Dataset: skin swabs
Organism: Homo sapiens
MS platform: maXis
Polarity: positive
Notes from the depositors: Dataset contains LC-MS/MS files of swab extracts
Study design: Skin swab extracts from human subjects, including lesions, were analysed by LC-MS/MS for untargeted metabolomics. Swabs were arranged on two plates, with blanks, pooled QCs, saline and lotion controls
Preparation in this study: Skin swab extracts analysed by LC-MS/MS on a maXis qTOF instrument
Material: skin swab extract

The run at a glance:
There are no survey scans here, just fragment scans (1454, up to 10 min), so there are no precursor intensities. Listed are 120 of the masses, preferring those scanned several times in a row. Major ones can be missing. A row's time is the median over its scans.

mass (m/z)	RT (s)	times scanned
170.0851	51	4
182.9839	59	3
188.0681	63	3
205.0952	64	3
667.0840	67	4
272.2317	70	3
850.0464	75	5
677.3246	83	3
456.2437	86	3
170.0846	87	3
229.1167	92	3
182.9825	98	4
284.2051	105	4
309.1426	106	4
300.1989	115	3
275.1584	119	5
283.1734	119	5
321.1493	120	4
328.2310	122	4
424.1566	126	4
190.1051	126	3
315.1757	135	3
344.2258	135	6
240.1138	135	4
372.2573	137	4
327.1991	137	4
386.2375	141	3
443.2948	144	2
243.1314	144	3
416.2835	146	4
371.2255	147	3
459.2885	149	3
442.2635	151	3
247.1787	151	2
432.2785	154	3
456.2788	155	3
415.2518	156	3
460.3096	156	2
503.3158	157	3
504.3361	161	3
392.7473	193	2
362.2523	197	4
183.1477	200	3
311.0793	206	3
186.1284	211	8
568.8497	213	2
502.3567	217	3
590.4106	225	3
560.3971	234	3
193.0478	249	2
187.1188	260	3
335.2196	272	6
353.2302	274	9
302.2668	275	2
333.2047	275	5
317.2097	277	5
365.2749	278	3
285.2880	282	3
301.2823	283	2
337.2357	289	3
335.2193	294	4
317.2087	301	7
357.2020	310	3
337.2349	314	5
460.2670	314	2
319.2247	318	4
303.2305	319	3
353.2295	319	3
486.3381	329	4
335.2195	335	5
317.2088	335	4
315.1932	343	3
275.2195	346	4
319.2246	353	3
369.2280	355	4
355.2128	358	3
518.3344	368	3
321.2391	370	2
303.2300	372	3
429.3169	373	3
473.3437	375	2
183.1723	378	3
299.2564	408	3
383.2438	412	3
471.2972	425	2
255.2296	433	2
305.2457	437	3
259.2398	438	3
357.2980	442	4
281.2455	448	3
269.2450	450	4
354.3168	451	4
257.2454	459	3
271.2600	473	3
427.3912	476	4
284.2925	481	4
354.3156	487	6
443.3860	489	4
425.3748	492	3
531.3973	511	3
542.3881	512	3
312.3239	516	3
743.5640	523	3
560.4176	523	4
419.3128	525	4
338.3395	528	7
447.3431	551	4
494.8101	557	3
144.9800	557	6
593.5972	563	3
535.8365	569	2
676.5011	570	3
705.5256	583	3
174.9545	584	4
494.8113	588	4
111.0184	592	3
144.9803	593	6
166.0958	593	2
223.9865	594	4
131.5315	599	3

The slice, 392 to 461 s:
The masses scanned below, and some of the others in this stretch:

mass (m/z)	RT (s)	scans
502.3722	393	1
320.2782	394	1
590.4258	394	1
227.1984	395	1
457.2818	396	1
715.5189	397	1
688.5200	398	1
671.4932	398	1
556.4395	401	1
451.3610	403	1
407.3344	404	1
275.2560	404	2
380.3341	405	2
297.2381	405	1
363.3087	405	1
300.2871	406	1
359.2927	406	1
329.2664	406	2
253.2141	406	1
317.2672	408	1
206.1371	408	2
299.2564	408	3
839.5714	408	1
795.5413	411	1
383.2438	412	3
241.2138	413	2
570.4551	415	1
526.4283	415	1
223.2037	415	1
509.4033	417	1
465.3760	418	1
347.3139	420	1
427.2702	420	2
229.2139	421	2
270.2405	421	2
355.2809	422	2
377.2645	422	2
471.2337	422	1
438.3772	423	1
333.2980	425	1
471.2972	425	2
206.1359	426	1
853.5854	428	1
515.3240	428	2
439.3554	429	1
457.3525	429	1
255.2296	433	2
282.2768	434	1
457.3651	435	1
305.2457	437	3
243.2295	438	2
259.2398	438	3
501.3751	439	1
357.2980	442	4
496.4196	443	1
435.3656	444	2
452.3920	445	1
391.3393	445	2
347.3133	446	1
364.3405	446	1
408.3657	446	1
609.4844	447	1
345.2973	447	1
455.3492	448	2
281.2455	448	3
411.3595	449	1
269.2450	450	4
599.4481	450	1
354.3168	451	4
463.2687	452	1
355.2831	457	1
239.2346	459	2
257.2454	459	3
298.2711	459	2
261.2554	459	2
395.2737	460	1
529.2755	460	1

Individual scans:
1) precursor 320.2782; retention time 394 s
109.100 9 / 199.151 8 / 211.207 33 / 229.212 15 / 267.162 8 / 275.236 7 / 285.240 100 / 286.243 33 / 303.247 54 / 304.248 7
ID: A weak lead: MG 14:0, C17H34O4, [M+NH4]+.
Peaks: 285.240: C17H33O3+ loss of H2O + NH3 | 211.207: C14H27O+ | 109.100: C8H13+

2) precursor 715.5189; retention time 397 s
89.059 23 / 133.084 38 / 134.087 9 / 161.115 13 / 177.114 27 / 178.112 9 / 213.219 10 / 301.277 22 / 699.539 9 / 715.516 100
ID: Ion formula probably C36H75O13+. This scan alone may not settle the call.

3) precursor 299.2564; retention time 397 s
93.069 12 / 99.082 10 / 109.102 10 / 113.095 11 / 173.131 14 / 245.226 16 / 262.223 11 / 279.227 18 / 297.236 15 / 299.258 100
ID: Ion formula probably C18H35O3+.

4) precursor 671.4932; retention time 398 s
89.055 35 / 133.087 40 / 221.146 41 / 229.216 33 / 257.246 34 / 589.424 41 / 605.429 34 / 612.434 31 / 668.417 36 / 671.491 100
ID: Ion formula probably C34H71O12+. This ion alone may not settle the call. Some main peaks are unassigned, so the spectrum may be mixed.

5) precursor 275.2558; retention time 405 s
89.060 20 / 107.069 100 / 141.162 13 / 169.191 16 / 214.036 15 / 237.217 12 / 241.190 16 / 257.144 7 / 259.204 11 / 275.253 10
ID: [M+H]+ of C16H34O3; a weak lead is 2-(2-dodecoxyethoxy)ethanol, CCCCCCCCCCCCOCCOCCO or something close to it. Class: Organooxygen compounds. This scan alone may not settle the call.
Peaks: 141.162: C10H21+ | 107.069: C4H11O3+

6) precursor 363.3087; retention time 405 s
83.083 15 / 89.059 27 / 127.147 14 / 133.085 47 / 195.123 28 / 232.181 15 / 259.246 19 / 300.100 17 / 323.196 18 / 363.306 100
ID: [M+H]+ of C20H42O5; a weak lead is 3,6,9,12-Tetraoxatetracosan-1-ol, CCCCCCCCCCCCOCCOCCOCCOCCO or something close to it.

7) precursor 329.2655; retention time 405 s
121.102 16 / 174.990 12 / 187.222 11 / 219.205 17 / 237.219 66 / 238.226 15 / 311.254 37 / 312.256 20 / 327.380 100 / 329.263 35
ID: Ion formula probably C19H37O4+. This scan alone may not settle the call. Some main peaks are unassigned, so the spectrum may be mixed.

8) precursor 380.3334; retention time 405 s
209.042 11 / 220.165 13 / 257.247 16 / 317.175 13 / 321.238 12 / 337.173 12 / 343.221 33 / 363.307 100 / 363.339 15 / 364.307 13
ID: Comes out with scan 6, and the two masses fit one molecule, C20H42O5, as [M+H]+ there and [M+NH4]+ here. [M+NH4]+ of C20H42O5; a weak lead is 3,6,9,12-Tetraoxatetracosan-1-ol, CCCCCCCCCCCCOCCOCCOCCOCCO or something close to it. Class: Organooxygen compounds. This scan alone may not settle the call.
Peaks: 363.307: C20H43O5+ loss of NH3

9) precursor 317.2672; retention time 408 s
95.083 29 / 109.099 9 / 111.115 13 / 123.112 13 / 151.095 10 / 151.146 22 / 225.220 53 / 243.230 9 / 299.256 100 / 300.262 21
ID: Ion C18H37O4+, likely [M+H]+ of C18H36O4; structure open. This scan alone may not settle the call.
Peaks: 299.256: C18H35O3+ loss of H2O | 243.230: C15H31O2+ loss of C3H6O2 | 225.220: C15H29O+ loss of C3H8O3 | 151.146: C11H19+ | 151.095: C6H15O4+

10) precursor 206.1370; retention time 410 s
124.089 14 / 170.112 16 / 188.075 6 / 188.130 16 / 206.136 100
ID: Composition C9H20NO4+; not identified further. This scan alone may not settle the call.

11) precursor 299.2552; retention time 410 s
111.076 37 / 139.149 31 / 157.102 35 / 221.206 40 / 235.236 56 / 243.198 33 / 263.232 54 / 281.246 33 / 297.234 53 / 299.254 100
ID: Precursor loses H2O to 281.246, 2 H2O to 263.232, C6H6 to 221.206. Low-mass fragments fit 139.149 C10H19+.

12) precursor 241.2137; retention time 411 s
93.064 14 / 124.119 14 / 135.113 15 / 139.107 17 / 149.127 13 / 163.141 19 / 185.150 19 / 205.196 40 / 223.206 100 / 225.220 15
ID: Ion C15H29O2+, likely [M+H]+ of C15H28O2; structure open.
Peaks: 223.206: C15H27O+ loss of H2O | 205.196: C15H25+ loss of 2 H2O
Structure candidates for C15H28O2 [M+H]+, most likely first: 8-octyloxocan-2-one, CCCCCCCCC1CCCCCC(=O)O1 0.14 | 10-hexyloxecan-2-one, CCCCCCC1CCCCCCCC(=O)O1 0.06 | 12-butyl-oxacyclododecan-2-one, CCCCC1CCCCCCCCCC(=O)O1 0.05 | 9-heptyloxonan-2-one, CCCCCCCC1CCCCCCC(=O)O1 0.04 | something else 0.71

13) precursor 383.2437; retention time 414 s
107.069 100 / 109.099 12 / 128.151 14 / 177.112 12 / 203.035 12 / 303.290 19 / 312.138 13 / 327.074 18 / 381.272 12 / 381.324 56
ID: Composition C18H39O6S+; not identified further. This scan alone may not settle the call.

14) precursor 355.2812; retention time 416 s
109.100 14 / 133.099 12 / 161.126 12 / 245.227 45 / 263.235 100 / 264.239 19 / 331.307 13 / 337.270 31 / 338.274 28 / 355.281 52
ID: Likely the lipid MG 18:2 (C21H38O4, [M+H]+).
Peaks: 355.281: C21H39O4+ (precursor) | 337.270: C21H37O3+ loss of H2O | 263.235: C18H31O+ loss of C3H8O3 | 245.227: C18H29+ | 109.100: C8H13+

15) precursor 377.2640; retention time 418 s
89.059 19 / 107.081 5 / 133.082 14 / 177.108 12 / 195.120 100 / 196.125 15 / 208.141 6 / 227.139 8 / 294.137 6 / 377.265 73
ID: Comes out with scan 14, and the two masses fit one molecule, C21H38O4, as [M+H]+ there and [M+Na]+ here. So this ion is probably C21H38NaO4+.

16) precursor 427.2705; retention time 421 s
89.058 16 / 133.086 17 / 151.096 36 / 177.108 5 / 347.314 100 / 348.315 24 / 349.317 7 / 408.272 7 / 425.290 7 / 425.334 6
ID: [M+H]+ of C20H42O7S; a weak lead is 2-[2-(2-tetradecoxyethoxy)ethoxy]ethyl hydrogen sulfate, CCCCCCCCCCCCCCOCCOCCOCCOS(=O)(=O)O or something close to it. This ion alone may not settle the call.
Peaks: 347.314: C20H43O4+ loss of SO3 | 151.096: C6H15O4+ | 133.086: C6H13O3+

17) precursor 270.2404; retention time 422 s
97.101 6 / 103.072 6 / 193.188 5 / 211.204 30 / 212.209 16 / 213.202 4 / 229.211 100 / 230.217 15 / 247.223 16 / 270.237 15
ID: Low-mass fragments fit 97.101 C7H13+.

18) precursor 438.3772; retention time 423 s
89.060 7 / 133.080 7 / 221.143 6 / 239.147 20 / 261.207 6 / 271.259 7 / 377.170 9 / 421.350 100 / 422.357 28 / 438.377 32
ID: Composition C23H52NO6+; not identified further. This ion alone may not settle the call.
Peaks: 438.377: C23H52NO6+ (precursor) | 421.350: C23H49O6+ loss of NH3 | 239.147: C10H23O6+

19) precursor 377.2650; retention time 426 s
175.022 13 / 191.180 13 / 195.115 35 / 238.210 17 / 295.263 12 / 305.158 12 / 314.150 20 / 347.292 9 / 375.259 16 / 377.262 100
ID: Comes out with scan 14, and together they fit one molecule, C21H38O4, as [M+H]+ there and [M+Na]+ here. That would make the ion C21H38NaO4+.

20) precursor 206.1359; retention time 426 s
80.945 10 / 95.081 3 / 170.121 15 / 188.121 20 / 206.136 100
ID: Ion formula probably C9H20NO4+. This scan alone may not settle the call.

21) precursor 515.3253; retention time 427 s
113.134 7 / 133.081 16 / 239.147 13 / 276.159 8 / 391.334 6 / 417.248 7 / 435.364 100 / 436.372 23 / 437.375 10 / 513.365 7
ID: [M+H]+ of C24H50O9S; a weak lead is CCCCCCCCCCCCCCOCCOCCOCCOCCOCCOS(=O)(=O)O or something close to it. Class: Organic sulfuric acids and derivatives. This scan alone may not settle the call.
Peaks: 435.364: C24H51O6+ loss of SO3 | 113.134: C8H17+

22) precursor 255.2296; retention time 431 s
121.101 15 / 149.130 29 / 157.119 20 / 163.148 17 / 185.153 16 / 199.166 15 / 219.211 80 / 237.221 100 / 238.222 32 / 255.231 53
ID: Composition C16H31O2+; not identified further.
Peaks: 255.231: C16H31O2+ (precursor) | 237.221: C16H29O+ loss of H2O | 219.211: C16H27+ loss of 2 H2O | 185.153: C11H21O2+ loss of C5H10 | 121.101: C9H13+
Structure candidates for C16H30O2 [M+H]+, most likely first: 5-hexadecanolide, CCCCCCCCCCCC1CCCC(=O)O1 0.16 | 5-Dodecyldihydro-2(3H)-furanone, CCCCCCCCCCCCC1CCC(=O)O1 0.04 | something else 0.80

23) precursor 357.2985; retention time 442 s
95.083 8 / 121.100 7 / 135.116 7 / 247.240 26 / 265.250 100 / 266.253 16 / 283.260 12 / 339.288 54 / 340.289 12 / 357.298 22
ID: [M+H]+ of C21H40O4. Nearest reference: MG 18:1; the fit is partial. Compound class: monoacylglycerol.
Peaks: 357.298: C21H41O4+ (precursor) | 339.288: C21H39O3+ loss of H2O | 283.260: C18H35O2+ loss of C3H6O2 | 265.250: C18H33O+ loss of C3H8O3 | 247.240: C18H31+ | 135.116: C10H15+ | 121.100: C9H13+

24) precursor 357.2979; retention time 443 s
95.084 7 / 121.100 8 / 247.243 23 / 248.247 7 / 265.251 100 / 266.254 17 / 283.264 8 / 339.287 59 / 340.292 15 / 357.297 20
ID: [M+H]+ of C21H40O4. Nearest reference: MG 18:1; the fit is partial.
Peaks: 357.297: C21H41O4+ (precursor) | 339.287: C21H39O3+ loss of H2O | 283.264: C18H35O2+ loss of C3H6O2 | 265.251: C18H33O+ loss of C3H8O3 | 247.243: C18H31+ | 121.100: C9H13+ | 95.084: C7H11+

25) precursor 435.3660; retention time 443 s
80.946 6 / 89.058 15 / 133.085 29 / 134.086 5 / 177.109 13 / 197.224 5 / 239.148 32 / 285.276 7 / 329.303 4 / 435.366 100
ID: Ion C24H51O6+, likely [M+H]+ of C24H50O6; structure open.
Peaks: 329.303: C20H41O3+ | 285.276: C18H37O2+ | 239.148: C10H23O6+ | 197.224: C14H29+
Structure candidates for C24H50O6 [M+H]+, most likely first: CCCCCCCCCCCCCCOCCOCCOCCOCCOCCO 0.47 | something else 0.53

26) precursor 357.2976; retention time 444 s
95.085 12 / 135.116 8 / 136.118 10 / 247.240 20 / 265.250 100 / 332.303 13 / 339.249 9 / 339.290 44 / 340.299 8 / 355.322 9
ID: Ion C21H41O4+, likely [M+H]+ of C21H40O4; structure open. Class: Glycerolipids.
Peaks: 339.290: C21H39O3+ loss of H2O | 265.250: C18H33O+ loss of C3H8O3 | 247.240: C18H31+ | 135.116: C10H15+ | 95.085: C7H11+

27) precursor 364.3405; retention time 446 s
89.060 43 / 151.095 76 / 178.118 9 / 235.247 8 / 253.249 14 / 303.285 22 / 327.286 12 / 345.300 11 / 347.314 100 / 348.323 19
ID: Composition C20H46NO4+; not identified further. This ion alone may not settle the call.
Peaks: 347.314: C20H43O4+ loss of NH3 | 303.285: C18H39O3+ loss of C2H7NO | 151.095: C6H15O4+

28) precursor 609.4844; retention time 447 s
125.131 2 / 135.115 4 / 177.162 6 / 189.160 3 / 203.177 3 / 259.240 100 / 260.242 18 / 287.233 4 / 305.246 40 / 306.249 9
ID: Composition C40H65O4+; not identified further.
Peaks: 305.246: C20H33O2+ | 259.240: C19H31+ | 177.162: C13H21+

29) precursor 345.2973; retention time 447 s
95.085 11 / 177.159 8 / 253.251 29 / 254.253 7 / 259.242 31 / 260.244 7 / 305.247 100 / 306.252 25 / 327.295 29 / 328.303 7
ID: Ion formula probably C20H41O4+. Some main peaks are unassigned, so the spectrum may be mixed.

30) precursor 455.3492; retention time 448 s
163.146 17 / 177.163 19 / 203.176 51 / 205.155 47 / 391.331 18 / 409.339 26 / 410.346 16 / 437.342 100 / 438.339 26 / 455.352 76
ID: Composition C30H47O3+; not identified further.
Peaks: 455.352: C30H47O3+ (precursor) | 437.342: C30H45O2+ loss of H2O | 391.331: C29H43+ loss of CH2O2 + H2O | 177.163: C13H21+ | 163.146: C12H19+

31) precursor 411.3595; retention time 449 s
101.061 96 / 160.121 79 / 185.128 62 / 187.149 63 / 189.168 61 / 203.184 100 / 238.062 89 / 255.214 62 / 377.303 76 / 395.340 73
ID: Ion formula probably C29H47O+. This scan alone may not settle the call. Some main peaks are unassigned, so the spectrum may be mixed.

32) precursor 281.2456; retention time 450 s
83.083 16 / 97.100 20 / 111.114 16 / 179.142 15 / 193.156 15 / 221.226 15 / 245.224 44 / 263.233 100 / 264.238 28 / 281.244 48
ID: Composition C18H33O2+; not identified further. Class: Fatty Acyls.
Peaks: 281.244: C18H33O2+ (precursor) | 263.233: C18H31O+ loss of H2O | 245.224: C18H29+ loss of 2 H2O | 221.226: C16H29+ loss of C2H4O2 | 179.142: C12H19O+ | 97.100: C7H13+

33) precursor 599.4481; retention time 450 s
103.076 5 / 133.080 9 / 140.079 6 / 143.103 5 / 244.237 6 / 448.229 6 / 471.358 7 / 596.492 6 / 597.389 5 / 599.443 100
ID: Composition C32H64NaO8+; not identified further. This ion alone may not settle the call.

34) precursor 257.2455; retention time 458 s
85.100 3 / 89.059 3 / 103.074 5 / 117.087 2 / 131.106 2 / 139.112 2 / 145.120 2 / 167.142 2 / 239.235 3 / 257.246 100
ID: Composition C16H33O2+; not identified further.
Peaks: 257.246: C16H33O2+ (precursor) | 239.235: C16H31O+ loss of H2O | 139.112: C9H15O+ | 131.106: C7H15O2+ | 103.074: C5H11O2+ | 85.100: C6H13+
Structure candidates for C16H32O2 [M+H]+, most likely first: Methyl pentadecanoate, CCCCCCCCCCCCCCC(=O)OC 0.46 | something else 0.54

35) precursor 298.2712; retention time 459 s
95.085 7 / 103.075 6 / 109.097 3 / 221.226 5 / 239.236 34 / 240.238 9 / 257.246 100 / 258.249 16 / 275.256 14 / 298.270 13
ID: Composition C18H36NO2+; not identified further.
Peaks: 298.270: C18H36NO2+ (precursor) | 257.246: C16H33O2+ loss of C2H3N | 239.236: C16H31O+ loss of C2H5NO | 221.226: C16H29+ loss of C2H7NO2 | 103.075: C5H11O2+ | 95.085: C7H11+

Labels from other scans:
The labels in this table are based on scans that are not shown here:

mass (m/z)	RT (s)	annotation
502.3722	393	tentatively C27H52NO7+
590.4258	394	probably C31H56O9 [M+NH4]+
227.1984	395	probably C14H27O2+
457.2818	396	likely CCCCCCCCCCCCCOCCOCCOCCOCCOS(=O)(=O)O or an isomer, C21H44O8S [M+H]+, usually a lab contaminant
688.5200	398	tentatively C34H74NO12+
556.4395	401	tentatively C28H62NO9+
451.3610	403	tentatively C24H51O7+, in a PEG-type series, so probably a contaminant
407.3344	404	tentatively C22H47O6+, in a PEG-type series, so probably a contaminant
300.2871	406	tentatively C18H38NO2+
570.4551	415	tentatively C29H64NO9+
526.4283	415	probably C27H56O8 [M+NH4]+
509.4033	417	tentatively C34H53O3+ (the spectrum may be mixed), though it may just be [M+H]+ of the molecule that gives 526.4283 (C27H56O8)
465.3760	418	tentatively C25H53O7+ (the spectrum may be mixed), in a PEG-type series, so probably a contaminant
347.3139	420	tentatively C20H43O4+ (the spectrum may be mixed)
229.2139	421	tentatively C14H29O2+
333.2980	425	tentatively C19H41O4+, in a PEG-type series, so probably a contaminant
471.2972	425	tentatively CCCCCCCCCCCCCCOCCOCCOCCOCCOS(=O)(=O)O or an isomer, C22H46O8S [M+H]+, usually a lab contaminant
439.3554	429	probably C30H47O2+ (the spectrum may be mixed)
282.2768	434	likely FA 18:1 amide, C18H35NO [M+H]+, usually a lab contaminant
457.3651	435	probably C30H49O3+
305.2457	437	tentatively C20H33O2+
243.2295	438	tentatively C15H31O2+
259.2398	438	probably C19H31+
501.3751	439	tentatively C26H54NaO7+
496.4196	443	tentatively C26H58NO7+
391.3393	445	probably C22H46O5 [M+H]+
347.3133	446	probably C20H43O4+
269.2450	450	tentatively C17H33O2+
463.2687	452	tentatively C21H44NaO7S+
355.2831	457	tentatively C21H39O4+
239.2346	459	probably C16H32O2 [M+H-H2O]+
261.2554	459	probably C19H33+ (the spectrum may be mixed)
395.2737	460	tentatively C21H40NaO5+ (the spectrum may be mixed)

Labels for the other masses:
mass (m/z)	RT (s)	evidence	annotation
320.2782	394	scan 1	tentatively MG 14:0, C17H34O4 [M+NH4]+
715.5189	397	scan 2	tentatively C36H75O13+
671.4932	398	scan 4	tentatively C34H71O12+ (the spectrum may be mixed)
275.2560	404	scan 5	tentatively 2-(2-dodecoxyethoxy)ethanol or an isomer, C16H34O3 [M+H]+, usually a lab contaminant
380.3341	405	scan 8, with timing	probably [M+NH4]+ of the molecule that gives 363.3087 (tentatively 3,6,9,12-Tetraoxatetracosan-1-ol or an isomer), usually a lab contaminant
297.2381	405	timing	probably [M+Na]+ of the molecule that gives 275.2560 (tentatively 2-(2-dodecoxyethoxy)ethanol or an isomer), usually a lab contaminant
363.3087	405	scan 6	tentatively 3,6,9,12-Tetraoxatetracosan-1-ol or an isomer, C20H42O5 [M+H]+, usually a lab contaminant
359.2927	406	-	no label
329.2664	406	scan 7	tentatively C19H37O4+ (the spectrum may be mixed)
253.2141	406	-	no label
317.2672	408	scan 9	probably C18H36O4 [M+H]+
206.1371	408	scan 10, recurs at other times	probably C9H20NO4+ (perhaps background, or a peak's tail)
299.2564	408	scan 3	tentatively C18H35O3+
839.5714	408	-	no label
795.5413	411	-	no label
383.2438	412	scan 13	probably C18H39O6S+
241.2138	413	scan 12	probably C15H28O2 [M+H]+
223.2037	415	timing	probably [M+H-H2O]+ of the molecule that gives 241.2138 (C15H28O2)
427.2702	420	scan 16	tentatively 2-[2-(2-tetradecoxyethoxy)ethoxy]ethyl hydrogen sulfate or an isomer, C20H42O7S [M+H]+, usually a lab contaminant
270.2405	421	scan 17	no label
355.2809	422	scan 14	likely MG 18:2, C21H38O4 [M+H]+
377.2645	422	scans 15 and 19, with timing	probably [M+Na]+ of the molecule that gives 355.2809 (likely MG 18:2)
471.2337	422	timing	probably [M+2Na-H]+ of the molecule that gives 427.2702 (C20H42O7S), usually a lab contaminant
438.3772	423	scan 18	probably C23H52NO6+
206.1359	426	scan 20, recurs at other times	tentatively C9H20NO4+ (perhaps background, or a peak's tail)
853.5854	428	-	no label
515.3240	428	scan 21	tentatively CCCCCCCCCCCCCCOCCOCCOCCOCCOCCOS(=O)(=O)O or an isomer, C24H50O9S [M+H]+, usually a lab contaminant
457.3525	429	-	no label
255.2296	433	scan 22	C16H31O2+
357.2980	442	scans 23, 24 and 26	tentatively MG 18:1 or an isomer, C21H40O4 [M+H]+
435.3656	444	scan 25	probably C24H50O6 [M+H]+
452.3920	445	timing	probably [M+NH4]+ of the molecule that gives 435.3656 (C24H50O6)
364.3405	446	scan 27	probably C20H46NO4+
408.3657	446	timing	probably [M+NH4]+ of the molecule that gives 391.3393 (C22H46O5)
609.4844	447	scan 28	C40H65O4+
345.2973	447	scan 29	tentatively C20H41O4+ (the spectrum may be mixed)
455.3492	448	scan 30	C30H47O3+
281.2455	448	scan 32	C18H33O2+
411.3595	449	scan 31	tentatively C29H47O+ (the spectrum may be mixed)
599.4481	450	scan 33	probably C32H64NaO8+
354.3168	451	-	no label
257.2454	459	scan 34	C16H33O2+
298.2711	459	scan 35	C18H36NO2+
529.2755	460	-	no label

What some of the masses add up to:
- At 404 s, 2 masses probably come from one molecule, tentatively 2-(2-dodecoxyethoxy)ethanol or an isomer (C16H34O3), usually a lab contaminant: 275.2560 [M+H]+ and 297.2381 [M+Na]+.
- At 405 s, 2 masses probably come from one molecule, tentatively 3,6,9,12-Tetraoxatetracosan-1-ol or an isomer (C20H42O5), usually a lab contaminant: 363.3087 [M+H]+ and 380.3341 [M+NH4]+.
- At 413 s, 2 masses probably come from one molecule, C15H28O2: 241.2138 [M+H]+ and 223.2037 [M+H-H2O]+.
- At 420 s, 2 masses probably come from one molecule, tentatively 2-[2-(2-tetradecoxyethoxy)ethoxy]ethyl hydrogen sulfate or an isomer (C20H42O7S), usually a lab contaminant: 427.2702 [M+H]+ and 471.2337 [M+2Na-H]+.
- At 422 s, 2 masses probably come from one molecule, likely MG 18:2 (C21H38O4): 355.2809 [M+H]+ and 377.2645 [M+Na]+.
- At 444 s, 2 masses probably come from one molecule, C24H50O6: 435.3656 [M+H]+ and 452.3920 [M+NH4]+.
- At 445 s, 2 masses probably come from one molecule, C22H46O5: 391.3393 [M+H]+ and 408.3657 [M+NH4]+.